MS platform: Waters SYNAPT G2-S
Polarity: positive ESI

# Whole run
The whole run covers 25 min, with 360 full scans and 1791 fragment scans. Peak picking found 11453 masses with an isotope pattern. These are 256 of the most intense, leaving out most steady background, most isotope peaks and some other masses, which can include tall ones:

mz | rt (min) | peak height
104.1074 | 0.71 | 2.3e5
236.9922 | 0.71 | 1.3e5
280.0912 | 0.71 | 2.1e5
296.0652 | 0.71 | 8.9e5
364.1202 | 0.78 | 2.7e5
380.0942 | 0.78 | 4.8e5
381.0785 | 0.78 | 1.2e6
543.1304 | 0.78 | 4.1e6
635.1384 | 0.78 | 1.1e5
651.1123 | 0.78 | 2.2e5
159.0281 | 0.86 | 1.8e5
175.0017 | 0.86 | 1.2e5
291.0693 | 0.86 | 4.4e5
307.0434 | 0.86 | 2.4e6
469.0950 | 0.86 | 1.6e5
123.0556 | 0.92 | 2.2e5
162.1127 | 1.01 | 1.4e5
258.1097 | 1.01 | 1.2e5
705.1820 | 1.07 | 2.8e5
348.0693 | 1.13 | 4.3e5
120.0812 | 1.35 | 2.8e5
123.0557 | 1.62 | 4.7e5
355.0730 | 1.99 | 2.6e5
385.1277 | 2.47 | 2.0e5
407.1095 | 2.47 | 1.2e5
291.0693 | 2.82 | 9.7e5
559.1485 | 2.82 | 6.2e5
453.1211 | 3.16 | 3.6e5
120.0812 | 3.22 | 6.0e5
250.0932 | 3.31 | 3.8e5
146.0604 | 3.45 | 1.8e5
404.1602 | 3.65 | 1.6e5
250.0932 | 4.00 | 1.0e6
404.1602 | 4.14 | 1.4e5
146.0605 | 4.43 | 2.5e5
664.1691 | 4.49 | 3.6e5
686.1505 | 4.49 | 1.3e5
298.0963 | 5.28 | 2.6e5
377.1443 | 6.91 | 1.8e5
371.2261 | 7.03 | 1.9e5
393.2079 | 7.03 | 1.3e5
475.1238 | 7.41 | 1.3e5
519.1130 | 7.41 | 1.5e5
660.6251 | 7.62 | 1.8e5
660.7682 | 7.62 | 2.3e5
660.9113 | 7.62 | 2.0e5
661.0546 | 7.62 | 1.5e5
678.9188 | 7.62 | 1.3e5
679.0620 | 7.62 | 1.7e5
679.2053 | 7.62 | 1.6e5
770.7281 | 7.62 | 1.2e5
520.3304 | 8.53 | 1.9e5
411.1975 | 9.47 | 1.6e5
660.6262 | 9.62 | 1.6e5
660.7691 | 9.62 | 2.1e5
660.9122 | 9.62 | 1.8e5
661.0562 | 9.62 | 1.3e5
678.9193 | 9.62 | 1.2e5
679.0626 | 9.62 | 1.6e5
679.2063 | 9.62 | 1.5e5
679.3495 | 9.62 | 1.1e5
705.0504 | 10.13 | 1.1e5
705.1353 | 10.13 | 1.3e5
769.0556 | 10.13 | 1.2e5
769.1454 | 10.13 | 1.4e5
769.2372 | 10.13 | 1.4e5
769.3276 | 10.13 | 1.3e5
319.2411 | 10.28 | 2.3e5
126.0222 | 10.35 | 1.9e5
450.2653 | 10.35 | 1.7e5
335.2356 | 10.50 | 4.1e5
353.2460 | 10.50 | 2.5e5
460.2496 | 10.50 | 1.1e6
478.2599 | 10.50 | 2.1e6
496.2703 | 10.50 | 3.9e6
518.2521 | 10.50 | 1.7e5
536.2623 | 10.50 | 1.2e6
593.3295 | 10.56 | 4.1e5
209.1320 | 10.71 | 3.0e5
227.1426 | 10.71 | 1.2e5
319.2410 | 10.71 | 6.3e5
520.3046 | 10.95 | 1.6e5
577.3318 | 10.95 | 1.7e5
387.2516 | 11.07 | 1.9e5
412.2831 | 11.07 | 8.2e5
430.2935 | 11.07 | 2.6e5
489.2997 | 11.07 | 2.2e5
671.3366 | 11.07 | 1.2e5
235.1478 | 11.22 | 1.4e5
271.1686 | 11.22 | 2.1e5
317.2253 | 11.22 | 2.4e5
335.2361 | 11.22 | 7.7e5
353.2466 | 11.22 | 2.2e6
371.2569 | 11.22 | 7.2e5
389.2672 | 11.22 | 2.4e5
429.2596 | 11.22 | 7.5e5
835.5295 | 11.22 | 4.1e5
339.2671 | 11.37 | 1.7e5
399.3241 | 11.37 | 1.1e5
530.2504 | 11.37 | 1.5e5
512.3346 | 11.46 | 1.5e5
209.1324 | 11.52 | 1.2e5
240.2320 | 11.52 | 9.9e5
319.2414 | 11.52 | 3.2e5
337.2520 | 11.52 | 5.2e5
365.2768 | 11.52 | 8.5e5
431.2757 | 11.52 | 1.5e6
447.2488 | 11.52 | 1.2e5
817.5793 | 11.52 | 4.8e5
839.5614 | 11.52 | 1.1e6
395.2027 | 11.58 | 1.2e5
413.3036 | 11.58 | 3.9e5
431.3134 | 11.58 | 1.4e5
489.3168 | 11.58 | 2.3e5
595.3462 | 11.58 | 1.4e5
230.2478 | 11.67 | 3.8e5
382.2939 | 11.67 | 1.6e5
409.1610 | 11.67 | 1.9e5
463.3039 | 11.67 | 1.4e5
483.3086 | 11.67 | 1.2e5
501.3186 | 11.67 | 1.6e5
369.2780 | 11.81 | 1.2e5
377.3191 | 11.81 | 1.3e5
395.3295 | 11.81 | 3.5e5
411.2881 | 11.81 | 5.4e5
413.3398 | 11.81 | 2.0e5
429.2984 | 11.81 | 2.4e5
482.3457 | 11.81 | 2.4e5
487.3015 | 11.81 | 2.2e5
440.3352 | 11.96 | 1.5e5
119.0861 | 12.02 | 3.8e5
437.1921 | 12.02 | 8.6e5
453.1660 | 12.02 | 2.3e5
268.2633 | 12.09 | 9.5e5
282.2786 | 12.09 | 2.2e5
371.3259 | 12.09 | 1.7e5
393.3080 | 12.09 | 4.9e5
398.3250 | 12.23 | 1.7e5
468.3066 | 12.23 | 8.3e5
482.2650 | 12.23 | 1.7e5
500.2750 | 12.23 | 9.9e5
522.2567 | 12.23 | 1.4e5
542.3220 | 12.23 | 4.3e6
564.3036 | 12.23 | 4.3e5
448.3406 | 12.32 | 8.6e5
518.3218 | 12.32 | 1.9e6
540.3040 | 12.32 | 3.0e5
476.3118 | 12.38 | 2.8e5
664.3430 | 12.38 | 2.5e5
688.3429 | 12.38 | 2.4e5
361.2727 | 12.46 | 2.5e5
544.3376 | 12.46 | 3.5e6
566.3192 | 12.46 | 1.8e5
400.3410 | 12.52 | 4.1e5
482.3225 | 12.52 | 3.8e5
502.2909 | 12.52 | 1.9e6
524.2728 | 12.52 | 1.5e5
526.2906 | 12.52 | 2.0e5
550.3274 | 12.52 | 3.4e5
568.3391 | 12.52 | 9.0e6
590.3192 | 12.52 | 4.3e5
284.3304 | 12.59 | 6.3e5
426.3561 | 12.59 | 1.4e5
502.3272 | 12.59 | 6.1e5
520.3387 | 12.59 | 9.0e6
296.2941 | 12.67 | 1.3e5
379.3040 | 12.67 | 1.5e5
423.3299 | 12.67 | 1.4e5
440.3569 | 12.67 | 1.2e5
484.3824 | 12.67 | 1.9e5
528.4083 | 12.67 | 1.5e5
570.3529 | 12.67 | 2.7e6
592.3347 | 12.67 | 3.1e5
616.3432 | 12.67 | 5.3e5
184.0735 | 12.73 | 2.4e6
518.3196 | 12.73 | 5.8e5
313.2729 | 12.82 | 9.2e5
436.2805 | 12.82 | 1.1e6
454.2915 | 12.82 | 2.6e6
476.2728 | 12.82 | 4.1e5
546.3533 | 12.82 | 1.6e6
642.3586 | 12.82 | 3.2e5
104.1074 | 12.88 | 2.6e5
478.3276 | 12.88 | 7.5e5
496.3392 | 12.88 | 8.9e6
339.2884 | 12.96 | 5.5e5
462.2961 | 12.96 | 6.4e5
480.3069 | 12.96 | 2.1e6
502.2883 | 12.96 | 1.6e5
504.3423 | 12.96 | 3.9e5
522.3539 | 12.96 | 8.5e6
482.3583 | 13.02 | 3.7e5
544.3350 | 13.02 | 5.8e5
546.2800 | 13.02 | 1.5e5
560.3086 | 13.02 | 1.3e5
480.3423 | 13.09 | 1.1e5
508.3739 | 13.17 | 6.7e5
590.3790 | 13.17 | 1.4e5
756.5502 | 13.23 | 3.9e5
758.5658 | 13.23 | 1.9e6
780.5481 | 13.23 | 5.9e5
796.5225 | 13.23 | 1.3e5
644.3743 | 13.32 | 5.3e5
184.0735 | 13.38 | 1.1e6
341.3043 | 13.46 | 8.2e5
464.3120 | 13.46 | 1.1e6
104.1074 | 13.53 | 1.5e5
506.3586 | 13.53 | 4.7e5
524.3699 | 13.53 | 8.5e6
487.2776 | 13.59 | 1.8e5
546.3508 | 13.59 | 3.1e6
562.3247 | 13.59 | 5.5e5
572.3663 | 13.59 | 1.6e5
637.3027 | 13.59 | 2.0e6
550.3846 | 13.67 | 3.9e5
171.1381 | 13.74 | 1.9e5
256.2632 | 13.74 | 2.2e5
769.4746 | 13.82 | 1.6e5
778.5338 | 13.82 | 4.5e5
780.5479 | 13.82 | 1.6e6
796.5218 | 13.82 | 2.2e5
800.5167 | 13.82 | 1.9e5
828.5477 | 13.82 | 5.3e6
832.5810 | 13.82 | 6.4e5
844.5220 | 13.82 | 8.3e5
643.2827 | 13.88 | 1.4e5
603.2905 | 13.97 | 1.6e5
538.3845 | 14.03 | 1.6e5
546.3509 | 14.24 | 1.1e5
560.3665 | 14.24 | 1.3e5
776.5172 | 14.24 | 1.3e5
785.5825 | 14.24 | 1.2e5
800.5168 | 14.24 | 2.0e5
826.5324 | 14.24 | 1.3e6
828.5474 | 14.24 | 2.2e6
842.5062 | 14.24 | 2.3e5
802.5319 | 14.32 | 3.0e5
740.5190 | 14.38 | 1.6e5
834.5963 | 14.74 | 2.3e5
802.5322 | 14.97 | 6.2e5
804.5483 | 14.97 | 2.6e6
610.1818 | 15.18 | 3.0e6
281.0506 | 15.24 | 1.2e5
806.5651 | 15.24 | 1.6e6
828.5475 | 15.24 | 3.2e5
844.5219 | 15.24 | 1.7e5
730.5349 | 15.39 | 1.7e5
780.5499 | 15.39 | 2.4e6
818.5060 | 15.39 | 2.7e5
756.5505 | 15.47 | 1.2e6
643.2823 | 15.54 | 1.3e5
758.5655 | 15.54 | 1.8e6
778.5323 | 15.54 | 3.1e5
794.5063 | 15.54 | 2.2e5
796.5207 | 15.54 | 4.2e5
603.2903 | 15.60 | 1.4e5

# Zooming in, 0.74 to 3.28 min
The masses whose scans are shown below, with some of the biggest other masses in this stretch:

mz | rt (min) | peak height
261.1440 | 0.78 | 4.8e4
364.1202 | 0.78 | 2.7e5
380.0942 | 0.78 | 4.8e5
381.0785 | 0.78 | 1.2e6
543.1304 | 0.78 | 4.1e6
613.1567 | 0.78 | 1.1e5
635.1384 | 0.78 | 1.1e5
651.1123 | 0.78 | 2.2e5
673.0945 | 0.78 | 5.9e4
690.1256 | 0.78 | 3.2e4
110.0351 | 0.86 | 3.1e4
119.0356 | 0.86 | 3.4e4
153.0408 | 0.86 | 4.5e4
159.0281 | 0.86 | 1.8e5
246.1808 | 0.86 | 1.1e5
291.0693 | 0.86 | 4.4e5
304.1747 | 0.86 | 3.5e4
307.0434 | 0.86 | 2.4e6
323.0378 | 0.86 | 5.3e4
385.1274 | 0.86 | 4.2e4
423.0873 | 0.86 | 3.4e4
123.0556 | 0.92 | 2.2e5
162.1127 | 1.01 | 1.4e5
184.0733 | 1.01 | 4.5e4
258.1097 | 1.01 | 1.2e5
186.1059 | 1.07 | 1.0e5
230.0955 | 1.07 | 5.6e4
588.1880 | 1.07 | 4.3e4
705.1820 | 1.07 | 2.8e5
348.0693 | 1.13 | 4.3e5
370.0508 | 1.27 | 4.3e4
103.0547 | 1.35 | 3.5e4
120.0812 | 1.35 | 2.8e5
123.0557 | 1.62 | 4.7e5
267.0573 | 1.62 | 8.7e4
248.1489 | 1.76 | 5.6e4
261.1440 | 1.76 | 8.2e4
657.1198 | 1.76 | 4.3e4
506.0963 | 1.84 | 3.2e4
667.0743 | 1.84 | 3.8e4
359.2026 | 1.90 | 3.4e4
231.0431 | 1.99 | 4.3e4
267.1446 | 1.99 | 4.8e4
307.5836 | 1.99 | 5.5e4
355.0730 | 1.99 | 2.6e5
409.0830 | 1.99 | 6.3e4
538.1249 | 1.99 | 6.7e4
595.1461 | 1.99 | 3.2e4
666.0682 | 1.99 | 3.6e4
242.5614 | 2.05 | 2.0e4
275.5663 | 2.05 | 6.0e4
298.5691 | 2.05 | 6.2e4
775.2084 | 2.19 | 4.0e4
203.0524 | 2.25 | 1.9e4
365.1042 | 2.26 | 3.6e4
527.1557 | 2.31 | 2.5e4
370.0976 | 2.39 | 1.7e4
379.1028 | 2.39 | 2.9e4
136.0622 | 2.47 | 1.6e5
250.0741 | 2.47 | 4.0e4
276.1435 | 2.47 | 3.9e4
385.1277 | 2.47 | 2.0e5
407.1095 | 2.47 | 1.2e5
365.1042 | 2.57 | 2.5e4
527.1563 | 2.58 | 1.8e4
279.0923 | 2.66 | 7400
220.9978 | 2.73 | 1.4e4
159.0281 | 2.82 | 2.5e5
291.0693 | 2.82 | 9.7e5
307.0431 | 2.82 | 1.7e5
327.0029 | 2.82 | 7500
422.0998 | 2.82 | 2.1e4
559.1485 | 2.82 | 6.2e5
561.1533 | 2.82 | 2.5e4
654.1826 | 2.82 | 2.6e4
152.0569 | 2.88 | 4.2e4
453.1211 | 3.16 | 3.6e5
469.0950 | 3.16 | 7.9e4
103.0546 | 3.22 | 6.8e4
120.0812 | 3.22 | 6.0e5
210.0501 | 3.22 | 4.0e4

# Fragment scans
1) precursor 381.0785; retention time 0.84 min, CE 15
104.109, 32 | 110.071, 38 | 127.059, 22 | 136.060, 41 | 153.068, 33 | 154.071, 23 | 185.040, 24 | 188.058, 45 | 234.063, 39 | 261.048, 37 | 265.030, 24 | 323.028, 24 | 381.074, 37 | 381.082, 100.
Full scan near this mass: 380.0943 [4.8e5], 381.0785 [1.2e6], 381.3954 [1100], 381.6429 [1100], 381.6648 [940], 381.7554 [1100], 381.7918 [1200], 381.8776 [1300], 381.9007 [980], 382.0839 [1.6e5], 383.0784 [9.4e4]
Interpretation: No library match. No formula scored well. Low-mass fragments fit 110.071 C5H8N3+.

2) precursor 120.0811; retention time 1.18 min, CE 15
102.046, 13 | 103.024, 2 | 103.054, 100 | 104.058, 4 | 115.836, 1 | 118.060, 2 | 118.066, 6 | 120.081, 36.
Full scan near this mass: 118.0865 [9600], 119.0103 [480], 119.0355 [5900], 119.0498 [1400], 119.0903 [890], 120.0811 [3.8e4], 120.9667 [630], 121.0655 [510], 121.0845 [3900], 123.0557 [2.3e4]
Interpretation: Ion formula C8H10N+; adduct and structure open. Confidence 1.00.
Fragment ions: 102.046 = C8H6+•; 103.054 = C8H7+ (NH3 lost); 120.081 = precursor

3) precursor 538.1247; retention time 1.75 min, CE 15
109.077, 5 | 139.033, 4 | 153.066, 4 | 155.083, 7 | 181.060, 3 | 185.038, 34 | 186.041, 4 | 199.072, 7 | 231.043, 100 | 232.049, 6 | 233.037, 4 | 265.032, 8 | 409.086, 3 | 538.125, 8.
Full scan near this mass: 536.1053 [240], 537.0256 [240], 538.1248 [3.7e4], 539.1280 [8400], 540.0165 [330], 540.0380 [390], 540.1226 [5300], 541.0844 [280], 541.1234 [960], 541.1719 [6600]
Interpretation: Ion C18H28N5O10S2+, likely [M+H]+ of C18H27N5O10S2; structure open. Confidence 0.94. Class: Carboxylic acids and derivatives.
Fragment ions: 109.077 = C6H9N2+; 139.033 = C6H7N2S+; 199.072 = C8H11N2O4+; 538.125 = precursor

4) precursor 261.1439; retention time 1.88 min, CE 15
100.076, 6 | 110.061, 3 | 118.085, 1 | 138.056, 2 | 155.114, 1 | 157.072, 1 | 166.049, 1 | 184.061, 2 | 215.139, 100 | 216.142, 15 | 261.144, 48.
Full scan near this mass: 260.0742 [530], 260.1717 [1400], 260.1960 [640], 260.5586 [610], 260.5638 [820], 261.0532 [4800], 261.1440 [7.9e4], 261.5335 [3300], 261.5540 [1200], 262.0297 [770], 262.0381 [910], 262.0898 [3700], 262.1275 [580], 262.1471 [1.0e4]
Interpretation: Ion C11H21N2O5+, likely [M+H]+ of C11H20N2O5; structure open. Confidence 0.76. Class: Carboxylic acids and derivatives.
Fragment ions: 100.076 = C5H10NO+; 215.139 = C10H19N2O3+ (CH2O2 lost); 261.144 = precursor

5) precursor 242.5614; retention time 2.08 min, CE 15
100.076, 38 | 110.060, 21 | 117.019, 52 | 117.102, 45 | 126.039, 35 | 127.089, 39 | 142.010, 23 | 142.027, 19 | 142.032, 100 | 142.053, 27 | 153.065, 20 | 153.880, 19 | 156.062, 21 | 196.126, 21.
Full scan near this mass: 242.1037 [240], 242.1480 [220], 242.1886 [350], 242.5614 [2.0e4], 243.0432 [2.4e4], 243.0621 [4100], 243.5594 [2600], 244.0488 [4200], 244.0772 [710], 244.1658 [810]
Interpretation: Likely multiply charged ion. This ion alone may not settle the call. Confidence 0.90. The spectrum may be mixed.

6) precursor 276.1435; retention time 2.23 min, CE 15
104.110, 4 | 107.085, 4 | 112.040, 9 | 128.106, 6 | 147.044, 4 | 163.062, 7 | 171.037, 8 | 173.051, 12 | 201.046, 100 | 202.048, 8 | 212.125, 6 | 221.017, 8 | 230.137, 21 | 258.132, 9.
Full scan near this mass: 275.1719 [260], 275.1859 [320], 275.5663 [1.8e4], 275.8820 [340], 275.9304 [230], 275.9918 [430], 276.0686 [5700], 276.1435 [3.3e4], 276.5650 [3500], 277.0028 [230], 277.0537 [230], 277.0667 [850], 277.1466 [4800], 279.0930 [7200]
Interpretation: Ion formula probably C12H22NO6+. This spectrum alone may not be enough to confirm it. Much of the strong signal is not assigned to this ion.

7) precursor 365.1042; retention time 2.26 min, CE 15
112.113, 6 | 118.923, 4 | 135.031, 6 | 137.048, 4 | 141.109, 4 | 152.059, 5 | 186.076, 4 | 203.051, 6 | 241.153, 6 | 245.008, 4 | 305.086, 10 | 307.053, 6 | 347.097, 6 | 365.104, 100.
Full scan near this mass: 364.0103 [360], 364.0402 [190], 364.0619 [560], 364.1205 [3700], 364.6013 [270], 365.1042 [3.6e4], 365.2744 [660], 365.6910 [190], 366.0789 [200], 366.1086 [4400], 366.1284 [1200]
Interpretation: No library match. Ranked ion formulas (unconfirmed): C15H23N2NaO3PS+, score 0.11. Neutral losses: C2H4O2 to 305.086. Low-mass fragments fit 112.113 C7H14N+.

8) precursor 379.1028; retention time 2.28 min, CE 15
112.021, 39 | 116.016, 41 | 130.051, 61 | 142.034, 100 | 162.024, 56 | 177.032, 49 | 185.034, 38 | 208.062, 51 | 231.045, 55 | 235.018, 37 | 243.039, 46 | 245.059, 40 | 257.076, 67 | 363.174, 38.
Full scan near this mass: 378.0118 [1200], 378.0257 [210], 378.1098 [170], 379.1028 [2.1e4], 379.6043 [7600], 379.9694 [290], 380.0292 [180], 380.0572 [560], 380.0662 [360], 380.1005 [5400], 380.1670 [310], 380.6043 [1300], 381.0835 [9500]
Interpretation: Likely multiply charged ion. This ion alone may not settle the call. Confidence 0.90.

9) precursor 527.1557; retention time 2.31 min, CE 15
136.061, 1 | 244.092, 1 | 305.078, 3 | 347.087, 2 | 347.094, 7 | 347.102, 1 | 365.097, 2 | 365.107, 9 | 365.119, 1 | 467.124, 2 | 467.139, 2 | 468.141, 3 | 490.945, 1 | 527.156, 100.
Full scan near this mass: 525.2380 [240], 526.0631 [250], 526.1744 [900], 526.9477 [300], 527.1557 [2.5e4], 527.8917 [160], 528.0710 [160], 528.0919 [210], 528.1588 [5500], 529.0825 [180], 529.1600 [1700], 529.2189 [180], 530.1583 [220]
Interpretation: Ion formula C18H32NaO16+; adduct and structure open. Confidence 1.00. Class: Organooxygen compounds.
Fragment ions: 347.094 = C12H20NaO10+; 365.107 = C12H22NaO11+; 467.139 = C16H28NaO14+ (C2H4O2 lost); 527.156 = precursor

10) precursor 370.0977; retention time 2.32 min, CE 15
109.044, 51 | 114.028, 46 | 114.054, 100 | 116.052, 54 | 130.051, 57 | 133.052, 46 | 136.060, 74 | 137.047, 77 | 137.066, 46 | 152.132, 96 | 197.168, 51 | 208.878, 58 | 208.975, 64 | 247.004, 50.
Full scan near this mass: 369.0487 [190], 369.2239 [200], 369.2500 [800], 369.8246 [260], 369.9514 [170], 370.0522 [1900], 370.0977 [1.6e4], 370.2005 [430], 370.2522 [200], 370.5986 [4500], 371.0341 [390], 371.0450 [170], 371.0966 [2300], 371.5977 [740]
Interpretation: Likely multiply charged ion. This ion alone may not settle the call. Confidence 0.90.

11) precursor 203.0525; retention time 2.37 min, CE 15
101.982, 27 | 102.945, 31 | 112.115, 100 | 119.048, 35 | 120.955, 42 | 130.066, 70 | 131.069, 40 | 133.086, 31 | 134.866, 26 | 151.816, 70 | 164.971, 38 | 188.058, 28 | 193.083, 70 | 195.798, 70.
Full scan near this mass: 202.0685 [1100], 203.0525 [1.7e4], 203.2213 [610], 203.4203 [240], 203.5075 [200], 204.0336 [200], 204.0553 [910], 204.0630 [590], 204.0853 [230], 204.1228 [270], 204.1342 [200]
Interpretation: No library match. No formula scored well. Low-mass fragments fit 130.066 C9H8N+.

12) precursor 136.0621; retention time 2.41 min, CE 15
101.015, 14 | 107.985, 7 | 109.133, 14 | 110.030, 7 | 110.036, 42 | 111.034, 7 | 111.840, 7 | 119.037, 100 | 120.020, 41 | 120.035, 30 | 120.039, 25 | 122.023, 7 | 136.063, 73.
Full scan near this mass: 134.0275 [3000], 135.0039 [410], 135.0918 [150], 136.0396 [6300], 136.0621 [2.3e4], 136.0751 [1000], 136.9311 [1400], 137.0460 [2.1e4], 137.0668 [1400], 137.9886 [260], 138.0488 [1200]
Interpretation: Ion formula C5H6N5+; adduct and structure open. This scan alone may not settle the call.

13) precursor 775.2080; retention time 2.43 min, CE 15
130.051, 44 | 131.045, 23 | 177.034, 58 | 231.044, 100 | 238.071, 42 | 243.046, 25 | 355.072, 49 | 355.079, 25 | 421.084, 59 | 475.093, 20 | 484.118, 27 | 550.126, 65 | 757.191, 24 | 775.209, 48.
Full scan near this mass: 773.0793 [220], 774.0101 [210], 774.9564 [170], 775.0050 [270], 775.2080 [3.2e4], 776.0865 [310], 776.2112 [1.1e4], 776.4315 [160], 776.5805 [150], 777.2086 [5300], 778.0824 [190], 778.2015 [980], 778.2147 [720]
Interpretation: Ion formula probably C26H43N6O17S2+. Confidence 0.59.
Fragment ions: 130.051 = C5H8NO3+; 131.045 = C4H7N2O3+; 238.071 = C11H12NO5+; 775.209 = precursor
Possible structures for C26H42N6O17S2 [M+H]+ (probability): NC(CCC(=O)NC(CSSCC(NC(=O)CCC(NCC(=O)C(O)C(O)C(O)CO)C(=O)O)C(=O)NCC(=O)O)C(=O)NCC(=O)O)C(=O)O (in silico): 0.17; none of these: 0.83

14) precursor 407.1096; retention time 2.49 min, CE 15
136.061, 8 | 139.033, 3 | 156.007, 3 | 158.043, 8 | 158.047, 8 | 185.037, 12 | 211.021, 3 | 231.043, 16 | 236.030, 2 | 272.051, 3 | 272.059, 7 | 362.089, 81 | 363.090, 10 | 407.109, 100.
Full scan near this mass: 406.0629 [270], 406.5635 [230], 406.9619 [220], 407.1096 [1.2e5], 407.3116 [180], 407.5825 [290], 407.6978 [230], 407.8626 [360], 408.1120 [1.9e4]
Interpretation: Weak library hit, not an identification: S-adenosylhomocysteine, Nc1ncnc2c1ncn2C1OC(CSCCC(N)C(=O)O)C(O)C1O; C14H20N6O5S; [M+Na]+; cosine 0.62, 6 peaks. No formula scored well.

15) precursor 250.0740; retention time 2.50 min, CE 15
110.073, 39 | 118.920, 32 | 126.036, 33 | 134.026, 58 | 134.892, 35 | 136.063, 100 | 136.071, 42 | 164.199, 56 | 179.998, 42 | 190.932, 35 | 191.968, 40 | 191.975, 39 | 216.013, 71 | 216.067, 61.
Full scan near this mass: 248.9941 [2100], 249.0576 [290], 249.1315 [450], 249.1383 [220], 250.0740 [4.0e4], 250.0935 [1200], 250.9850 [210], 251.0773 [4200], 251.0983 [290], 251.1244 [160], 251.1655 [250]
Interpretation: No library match. No formula scored well.

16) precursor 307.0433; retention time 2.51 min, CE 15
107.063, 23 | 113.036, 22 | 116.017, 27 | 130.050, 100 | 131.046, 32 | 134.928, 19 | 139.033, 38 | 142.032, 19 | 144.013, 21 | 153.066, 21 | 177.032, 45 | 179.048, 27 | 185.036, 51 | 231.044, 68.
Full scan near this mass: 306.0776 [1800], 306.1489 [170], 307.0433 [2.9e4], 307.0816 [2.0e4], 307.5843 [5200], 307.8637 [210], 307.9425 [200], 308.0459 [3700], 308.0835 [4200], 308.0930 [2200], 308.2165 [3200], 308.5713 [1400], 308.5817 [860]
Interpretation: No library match. No formula scored well. Low-mass fragments fit 153.066 C7H9N2O2+, 130.050 C5H8NO3+. The spectrum may be mixed.

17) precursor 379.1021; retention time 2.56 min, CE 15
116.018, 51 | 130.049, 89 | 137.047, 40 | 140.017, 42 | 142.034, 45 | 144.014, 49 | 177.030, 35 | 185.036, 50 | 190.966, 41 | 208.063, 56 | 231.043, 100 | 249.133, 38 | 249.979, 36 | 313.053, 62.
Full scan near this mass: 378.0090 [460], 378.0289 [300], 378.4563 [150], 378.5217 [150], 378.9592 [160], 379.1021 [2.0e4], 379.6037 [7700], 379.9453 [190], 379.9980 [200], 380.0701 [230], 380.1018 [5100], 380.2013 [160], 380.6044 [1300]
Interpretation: Likely multiply charged ion. This ion alone may not settle the call. Confidence 0.90.

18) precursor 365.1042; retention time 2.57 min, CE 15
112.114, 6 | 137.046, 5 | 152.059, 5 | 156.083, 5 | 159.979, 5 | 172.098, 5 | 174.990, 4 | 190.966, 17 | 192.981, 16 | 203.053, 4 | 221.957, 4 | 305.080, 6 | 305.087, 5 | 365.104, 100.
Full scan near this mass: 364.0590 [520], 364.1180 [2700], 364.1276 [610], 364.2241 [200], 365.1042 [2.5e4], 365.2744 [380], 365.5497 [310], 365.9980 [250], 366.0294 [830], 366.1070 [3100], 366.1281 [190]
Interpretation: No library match. No formula scored well. Neutral losses: C6H10O5 to 203.053. Low-mass fragments fit 172.098 C8H14NO3+.

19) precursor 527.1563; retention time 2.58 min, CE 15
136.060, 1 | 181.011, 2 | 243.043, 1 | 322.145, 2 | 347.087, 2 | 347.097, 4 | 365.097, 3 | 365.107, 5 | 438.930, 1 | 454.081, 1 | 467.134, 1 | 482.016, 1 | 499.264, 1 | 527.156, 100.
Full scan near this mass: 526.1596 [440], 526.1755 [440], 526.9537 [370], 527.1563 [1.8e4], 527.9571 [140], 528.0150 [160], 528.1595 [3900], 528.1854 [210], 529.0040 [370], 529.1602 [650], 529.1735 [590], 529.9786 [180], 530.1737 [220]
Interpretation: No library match. No formula scored well. Neutral losses: C6H10O5 to 365.107, C6H12O6 to 347.097.

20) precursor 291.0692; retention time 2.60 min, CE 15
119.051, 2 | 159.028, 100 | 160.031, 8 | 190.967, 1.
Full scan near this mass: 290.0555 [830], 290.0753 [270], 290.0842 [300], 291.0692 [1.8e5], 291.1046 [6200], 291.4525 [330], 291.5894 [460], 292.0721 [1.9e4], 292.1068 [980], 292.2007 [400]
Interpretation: Ion formula probably C10H12N4NaO5+. This scan alone may not settle the call. Confidence 0.83.
Fragment ions: 159.028 = C5H4N4NaO+
Possible structures for C10H12N4O5 [M+Na]+ (probability): Inosine, O=c1nc[nH]c2c1ncn2C1OC(CO)C(O)C1O: 0.28; O=c1ncn(C2OC(CO)C(O)C2O)c2nc[nH]c12: 0.03; none of these: 0.69

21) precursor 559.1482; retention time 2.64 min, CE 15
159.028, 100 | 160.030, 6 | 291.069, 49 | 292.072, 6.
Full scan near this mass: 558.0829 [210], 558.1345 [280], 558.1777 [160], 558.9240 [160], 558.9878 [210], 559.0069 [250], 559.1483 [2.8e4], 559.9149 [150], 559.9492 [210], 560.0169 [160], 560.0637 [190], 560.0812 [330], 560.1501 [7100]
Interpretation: Comes out with scan 20, and the two masses fit one molecule, C10H12N4O5, as [M+Na]+ there and [2M+Na]+ here. The ion is then C20H24N8NaO10+.
Fragment ions: 159.028 = C5H4N4NaO+

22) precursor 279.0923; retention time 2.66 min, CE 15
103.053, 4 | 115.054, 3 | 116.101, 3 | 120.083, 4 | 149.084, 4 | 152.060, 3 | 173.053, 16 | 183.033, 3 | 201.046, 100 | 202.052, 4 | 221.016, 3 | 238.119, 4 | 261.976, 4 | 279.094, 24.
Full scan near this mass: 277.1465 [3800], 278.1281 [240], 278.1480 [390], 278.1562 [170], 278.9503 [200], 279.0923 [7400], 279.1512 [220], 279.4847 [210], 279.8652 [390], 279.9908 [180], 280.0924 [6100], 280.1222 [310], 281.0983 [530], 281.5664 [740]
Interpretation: Tentatively Triphenylphosphine oxide, O=P(c1ccccc1)(c1ccccc1)c1ccccc1 (C18H15OP, [M+H]+). Confidence 0.58. Class: Benzene and substituted derivatives.
Fragment ions: 201.046 = C12H10OP+ (C6H6 lost); 279.094 = precursor
Possible structures for C18H15OP [M+H]+ (probability): Triphenylphosphine oxide, O=P(c1ccccc1)(c1ccccc1)c1ccccc1: 0.58; 2-diphenylphosphanylcyclohexa-2,4-dien-1-one, O=C1CC=CC=C1P(c1ccccc1)c1ccccc1: 0.04; none of these: 0.38

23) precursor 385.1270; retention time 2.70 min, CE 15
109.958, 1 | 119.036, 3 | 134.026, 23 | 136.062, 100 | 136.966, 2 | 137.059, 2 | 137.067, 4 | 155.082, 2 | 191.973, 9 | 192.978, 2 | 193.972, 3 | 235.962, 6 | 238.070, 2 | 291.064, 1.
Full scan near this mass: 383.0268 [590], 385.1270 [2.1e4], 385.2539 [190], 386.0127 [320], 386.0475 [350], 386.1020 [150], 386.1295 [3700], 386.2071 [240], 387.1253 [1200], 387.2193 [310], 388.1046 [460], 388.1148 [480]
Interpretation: S-adenosylhomocysteine, Nc1ncnc2c1ncn2C1OC(CSCCC(N)C(=O)O)C(O)C1O or a close isomer (C14H20N6O5S, [M+H]+). Confidence 0.94. Class: 5'-deoxyribonucleosides.
Fragment ions: 134.026 = C4H8NO2S+; 136.062 = C5H6N5+
Possible structures for C14H20N6O5S [M+H]+ (probability): S-adenosylhomocysteine, Nc1ncnc2c1ncn2C1OC(CSCCC(N)C(=O)O)C(O)C1O: 0.33; none of these: 0.67

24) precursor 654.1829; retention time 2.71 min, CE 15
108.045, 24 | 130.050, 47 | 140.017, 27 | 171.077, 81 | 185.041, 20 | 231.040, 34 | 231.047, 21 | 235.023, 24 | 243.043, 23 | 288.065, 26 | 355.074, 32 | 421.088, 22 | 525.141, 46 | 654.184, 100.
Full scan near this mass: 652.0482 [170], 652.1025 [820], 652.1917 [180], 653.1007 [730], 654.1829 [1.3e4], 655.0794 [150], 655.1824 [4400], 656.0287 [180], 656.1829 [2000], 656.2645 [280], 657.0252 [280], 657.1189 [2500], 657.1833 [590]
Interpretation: Ion formula probably C22H36N7O12S2+. Confidence 0.50.
Fragment ions: 108.045 = C6H6NO+; 130.050 = C5H8NO3+; 140.017 = C6H6NOS+; 171.077 = C7H11N2O3+; 185.041 = C3H9N2O7+; 525.141 = C20H25N6O9S+; 654.184 = precursor

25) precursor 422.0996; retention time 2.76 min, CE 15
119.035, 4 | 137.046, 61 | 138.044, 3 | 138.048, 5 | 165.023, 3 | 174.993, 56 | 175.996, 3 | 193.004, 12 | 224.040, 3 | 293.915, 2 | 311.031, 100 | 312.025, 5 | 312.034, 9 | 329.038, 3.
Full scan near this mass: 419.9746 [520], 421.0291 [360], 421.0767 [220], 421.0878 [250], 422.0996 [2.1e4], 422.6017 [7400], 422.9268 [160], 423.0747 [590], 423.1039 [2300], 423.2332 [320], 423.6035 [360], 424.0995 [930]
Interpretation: Likely multiply charged ion. This ion alone may not settle the call. Confidence 0.90.

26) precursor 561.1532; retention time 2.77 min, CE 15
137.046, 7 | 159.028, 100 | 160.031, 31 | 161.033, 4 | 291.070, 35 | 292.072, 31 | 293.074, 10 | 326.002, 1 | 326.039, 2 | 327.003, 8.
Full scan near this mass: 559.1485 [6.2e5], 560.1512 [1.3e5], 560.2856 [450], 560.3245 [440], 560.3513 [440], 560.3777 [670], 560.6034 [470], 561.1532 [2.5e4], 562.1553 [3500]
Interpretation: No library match. No formula scored well.

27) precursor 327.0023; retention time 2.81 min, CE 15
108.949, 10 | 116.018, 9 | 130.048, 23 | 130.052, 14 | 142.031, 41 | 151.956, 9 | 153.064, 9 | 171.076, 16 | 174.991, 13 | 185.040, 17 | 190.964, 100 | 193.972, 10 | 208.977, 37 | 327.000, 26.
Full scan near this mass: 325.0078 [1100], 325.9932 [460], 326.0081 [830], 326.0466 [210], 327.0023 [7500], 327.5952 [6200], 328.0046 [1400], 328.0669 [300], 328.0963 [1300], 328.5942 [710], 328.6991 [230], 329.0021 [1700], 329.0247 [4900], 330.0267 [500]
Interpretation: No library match. No formula scored well. The spectrum may be mixed.

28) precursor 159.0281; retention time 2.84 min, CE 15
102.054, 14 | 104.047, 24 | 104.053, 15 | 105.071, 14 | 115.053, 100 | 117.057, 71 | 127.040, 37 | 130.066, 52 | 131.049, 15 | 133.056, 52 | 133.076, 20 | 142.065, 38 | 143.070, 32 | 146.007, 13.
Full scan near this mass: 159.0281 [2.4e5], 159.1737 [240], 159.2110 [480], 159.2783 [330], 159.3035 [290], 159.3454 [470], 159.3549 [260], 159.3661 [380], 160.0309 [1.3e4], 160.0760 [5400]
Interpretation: This mass peaks at the same time as that of scan 20, whose fragments include this mass, so it may be a piece broken off in the ion source. From this scan alone: Ion formula probably C6H7O5+. This scan alone may not settle the call. Much of the strong signal is not assigned to this ion.

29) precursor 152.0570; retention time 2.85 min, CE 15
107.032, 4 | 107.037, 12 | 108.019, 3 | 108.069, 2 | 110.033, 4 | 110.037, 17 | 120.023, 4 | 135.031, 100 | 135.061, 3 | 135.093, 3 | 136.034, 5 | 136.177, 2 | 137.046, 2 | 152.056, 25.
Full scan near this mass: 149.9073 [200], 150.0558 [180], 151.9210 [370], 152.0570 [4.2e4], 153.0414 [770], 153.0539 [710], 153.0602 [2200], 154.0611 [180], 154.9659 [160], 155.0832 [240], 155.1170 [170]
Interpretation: Ion formula C5H6N5O+; adduct and structure open. Confidence 0.97. Class: Imidazopyrimidines. This scan alone may not settle the call.
Fragment ions: 135.031 = C5H3N4O+ (NH3 lost); 152.056 = precursor

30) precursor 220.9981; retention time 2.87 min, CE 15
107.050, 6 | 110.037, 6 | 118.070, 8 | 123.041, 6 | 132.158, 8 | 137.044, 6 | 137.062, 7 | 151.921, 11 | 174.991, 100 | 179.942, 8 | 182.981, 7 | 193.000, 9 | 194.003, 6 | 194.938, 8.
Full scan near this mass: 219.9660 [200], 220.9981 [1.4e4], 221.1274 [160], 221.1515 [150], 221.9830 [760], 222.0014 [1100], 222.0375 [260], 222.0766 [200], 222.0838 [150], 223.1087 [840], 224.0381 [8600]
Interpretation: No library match. No formula scored well.

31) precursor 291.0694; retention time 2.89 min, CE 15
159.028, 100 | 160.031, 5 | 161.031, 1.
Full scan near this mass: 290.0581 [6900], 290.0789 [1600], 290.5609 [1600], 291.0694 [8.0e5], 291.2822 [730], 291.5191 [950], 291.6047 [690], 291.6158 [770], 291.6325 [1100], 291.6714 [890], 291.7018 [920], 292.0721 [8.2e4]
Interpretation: Likely Inosine, O=c1nc[nH]c2c1ncn2C1OC(CO)C(O)C1O (C10H12N4O5, [M+Na]+). Confidence 0.84. Class: Purine nucleosides. This ion alone may not settle the call.
Fragment ions: 159.028 = C5H4N4NaO+

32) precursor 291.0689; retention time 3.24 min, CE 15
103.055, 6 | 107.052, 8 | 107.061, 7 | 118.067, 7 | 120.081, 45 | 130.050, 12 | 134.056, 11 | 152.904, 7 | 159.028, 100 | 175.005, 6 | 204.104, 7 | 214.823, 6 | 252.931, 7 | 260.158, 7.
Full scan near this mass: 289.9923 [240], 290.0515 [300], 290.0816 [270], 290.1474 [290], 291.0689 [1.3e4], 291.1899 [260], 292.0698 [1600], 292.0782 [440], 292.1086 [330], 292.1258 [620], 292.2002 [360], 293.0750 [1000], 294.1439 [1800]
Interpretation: Ion formula probably C10H12N4NaO5+. This spectrum alone may not be enough to confirm it. Confidence 0.77.
Fragment ions: 103.055 = C8H7+; 107.061 = C6H7N2+; 120.081 = C8H10N+; 130.050 = C5H8NO3+; 134.056 = C3H8N3O3+; 159.028 = C5H4N4NaO+
Possible structures for C10H12N4O5 [M+Na]+ (probability): Inosine, O=c1nc[nH]c2c1ncn2C1OC(CO)C(O)C1O: 0.49; Allopurinol riboside, OCC1OC(n2ncc3c(O)ncnc32)C(O)C1O: 0.06; none of these: 0.45

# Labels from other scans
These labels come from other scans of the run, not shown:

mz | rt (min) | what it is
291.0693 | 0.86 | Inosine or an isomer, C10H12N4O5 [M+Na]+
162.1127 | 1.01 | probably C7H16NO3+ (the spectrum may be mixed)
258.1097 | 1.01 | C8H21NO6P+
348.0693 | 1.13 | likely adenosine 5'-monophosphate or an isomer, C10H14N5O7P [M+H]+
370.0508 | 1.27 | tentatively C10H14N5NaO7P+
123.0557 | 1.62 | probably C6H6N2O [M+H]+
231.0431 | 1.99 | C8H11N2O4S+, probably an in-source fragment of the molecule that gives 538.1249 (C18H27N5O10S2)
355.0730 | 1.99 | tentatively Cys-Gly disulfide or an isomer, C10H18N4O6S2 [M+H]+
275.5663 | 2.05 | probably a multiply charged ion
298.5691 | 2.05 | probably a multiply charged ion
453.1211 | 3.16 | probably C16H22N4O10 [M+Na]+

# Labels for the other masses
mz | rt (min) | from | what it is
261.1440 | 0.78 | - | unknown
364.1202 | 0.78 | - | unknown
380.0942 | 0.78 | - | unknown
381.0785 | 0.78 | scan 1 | unknown
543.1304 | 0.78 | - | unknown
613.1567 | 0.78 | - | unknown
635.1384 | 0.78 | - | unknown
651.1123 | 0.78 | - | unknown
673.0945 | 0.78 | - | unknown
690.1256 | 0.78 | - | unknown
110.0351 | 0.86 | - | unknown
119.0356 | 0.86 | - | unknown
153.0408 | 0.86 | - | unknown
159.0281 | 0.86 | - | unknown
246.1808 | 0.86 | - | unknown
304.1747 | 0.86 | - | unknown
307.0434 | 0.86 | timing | probably [M+K]+ of the molecule that gives 291.0693 (Inosine or an isomer)
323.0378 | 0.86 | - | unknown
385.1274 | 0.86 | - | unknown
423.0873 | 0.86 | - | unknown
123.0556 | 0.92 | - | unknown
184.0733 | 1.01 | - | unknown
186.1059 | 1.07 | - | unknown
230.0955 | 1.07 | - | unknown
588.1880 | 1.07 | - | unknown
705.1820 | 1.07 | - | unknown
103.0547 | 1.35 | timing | probably an in-source fragment of the molecule that gives 120.0812 (C8H10N+)
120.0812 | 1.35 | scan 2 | C8H10N+
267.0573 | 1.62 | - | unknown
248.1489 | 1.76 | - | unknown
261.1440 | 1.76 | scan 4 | probably C11H20N2O5 [M+H]+
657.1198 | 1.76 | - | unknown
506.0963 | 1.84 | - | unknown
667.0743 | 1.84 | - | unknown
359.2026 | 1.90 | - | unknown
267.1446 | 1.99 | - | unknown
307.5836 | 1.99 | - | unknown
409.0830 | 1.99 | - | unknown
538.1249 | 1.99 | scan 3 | probably C18H27N5O10S2 [M+H]+
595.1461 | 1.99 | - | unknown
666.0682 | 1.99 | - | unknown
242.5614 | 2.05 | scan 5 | probably a multiply charged ion
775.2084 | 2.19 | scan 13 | tentatively C26H43N6O17S2+
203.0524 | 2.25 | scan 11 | unknown
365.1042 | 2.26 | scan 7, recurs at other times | unknown (perhaps background, or a peak's tail)
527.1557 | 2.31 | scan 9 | C18H32NaO16+
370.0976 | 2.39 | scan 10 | probably a multiply charged ion
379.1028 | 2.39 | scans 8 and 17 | probably a multiply charged ion
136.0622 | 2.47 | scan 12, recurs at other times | probably C5H6N5+ (perhaps background, or a peak's tail)
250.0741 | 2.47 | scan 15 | unknown
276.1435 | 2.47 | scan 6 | tentatively C12H22NO6+ (the spectrum may be mixed)
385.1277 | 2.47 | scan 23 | S-adenosylhomocysteine or an isomer, C14H20N6O5S [M+H]+
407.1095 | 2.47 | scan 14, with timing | probably [M+Na]+ of the molecule that gives 385.1277 (S-adenosylhomocysteine or an isomer)
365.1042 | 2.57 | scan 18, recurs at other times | unknown (perhaps background, or a peak's tail)
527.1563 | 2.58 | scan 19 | unknown
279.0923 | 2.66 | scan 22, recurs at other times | tentatively Triphenylphosphine oxide, C18H15OP [M+H]+, usually a lab contaminant (perhaps background, or a peak's tail)
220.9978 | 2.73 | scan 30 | unknown
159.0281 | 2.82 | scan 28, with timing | C6H7O5+, probably an in-source fragment of the molecule that gives 291.0693 (likely Inosine)
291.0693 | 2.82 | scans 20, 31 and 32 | likely Inosine, C10H12N4O5 [M+Na]+
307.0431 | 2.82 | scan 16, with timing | probably [M+K]+ of the molecule that gives 291.0693 (likely Inosine)
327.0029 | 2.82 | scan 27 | unknown
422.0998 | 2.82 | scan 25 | probably a multiply charged ion
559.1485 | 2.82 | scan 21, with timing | probably [2M+Na]+ of the molecule that gives 291.0693 (likely Inosine)
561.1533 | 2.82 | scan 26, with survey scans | probably an isotope peak of 559.1485
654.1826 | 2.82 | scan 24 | tentatively C22H36N7O12S2+
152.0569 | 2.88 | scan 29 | probably C5H6N5O+
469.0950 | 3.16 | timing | probably [M+K]+ of the molecule that gives 453.1211 (C16H22N4O10)
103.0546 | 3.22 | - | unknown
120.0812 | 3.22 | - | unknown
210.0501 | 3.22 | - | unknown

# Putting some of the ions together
- At 0.86 min, 2 masses probably come from one molecule, Inosine or an isomer (C10H12N4O5): 291.0693 [M+Na]+ and 307.0434 [M+K]+.
- At 1.99 min, 2 masses probably come from one molecule, C18H27N5O10S2: 538.1249 [M+H]+ and 231.0431 fragment.
- At 2.47 min, 2 masses probably come from one molecule, S-adenosylhomocysteine or an isomer (C14H20N6O5S): 385.1277 [M+H]+ and 407.1095 [M+Na]+.
- At 2.82 min, 4 masses probably come from one molecule, likely Inosine (C10H12N4O5): 291.0693 [M+Na]+, 307.0431 [M+K]+, 559.1485 [2M+Na]+ and 159.0281 fragment.
- At 3.16 min, 2 masses probably come from one molecule, C16H22N4O10: 453.1211 [M+Na]+ and 469.0950 [M+K]+.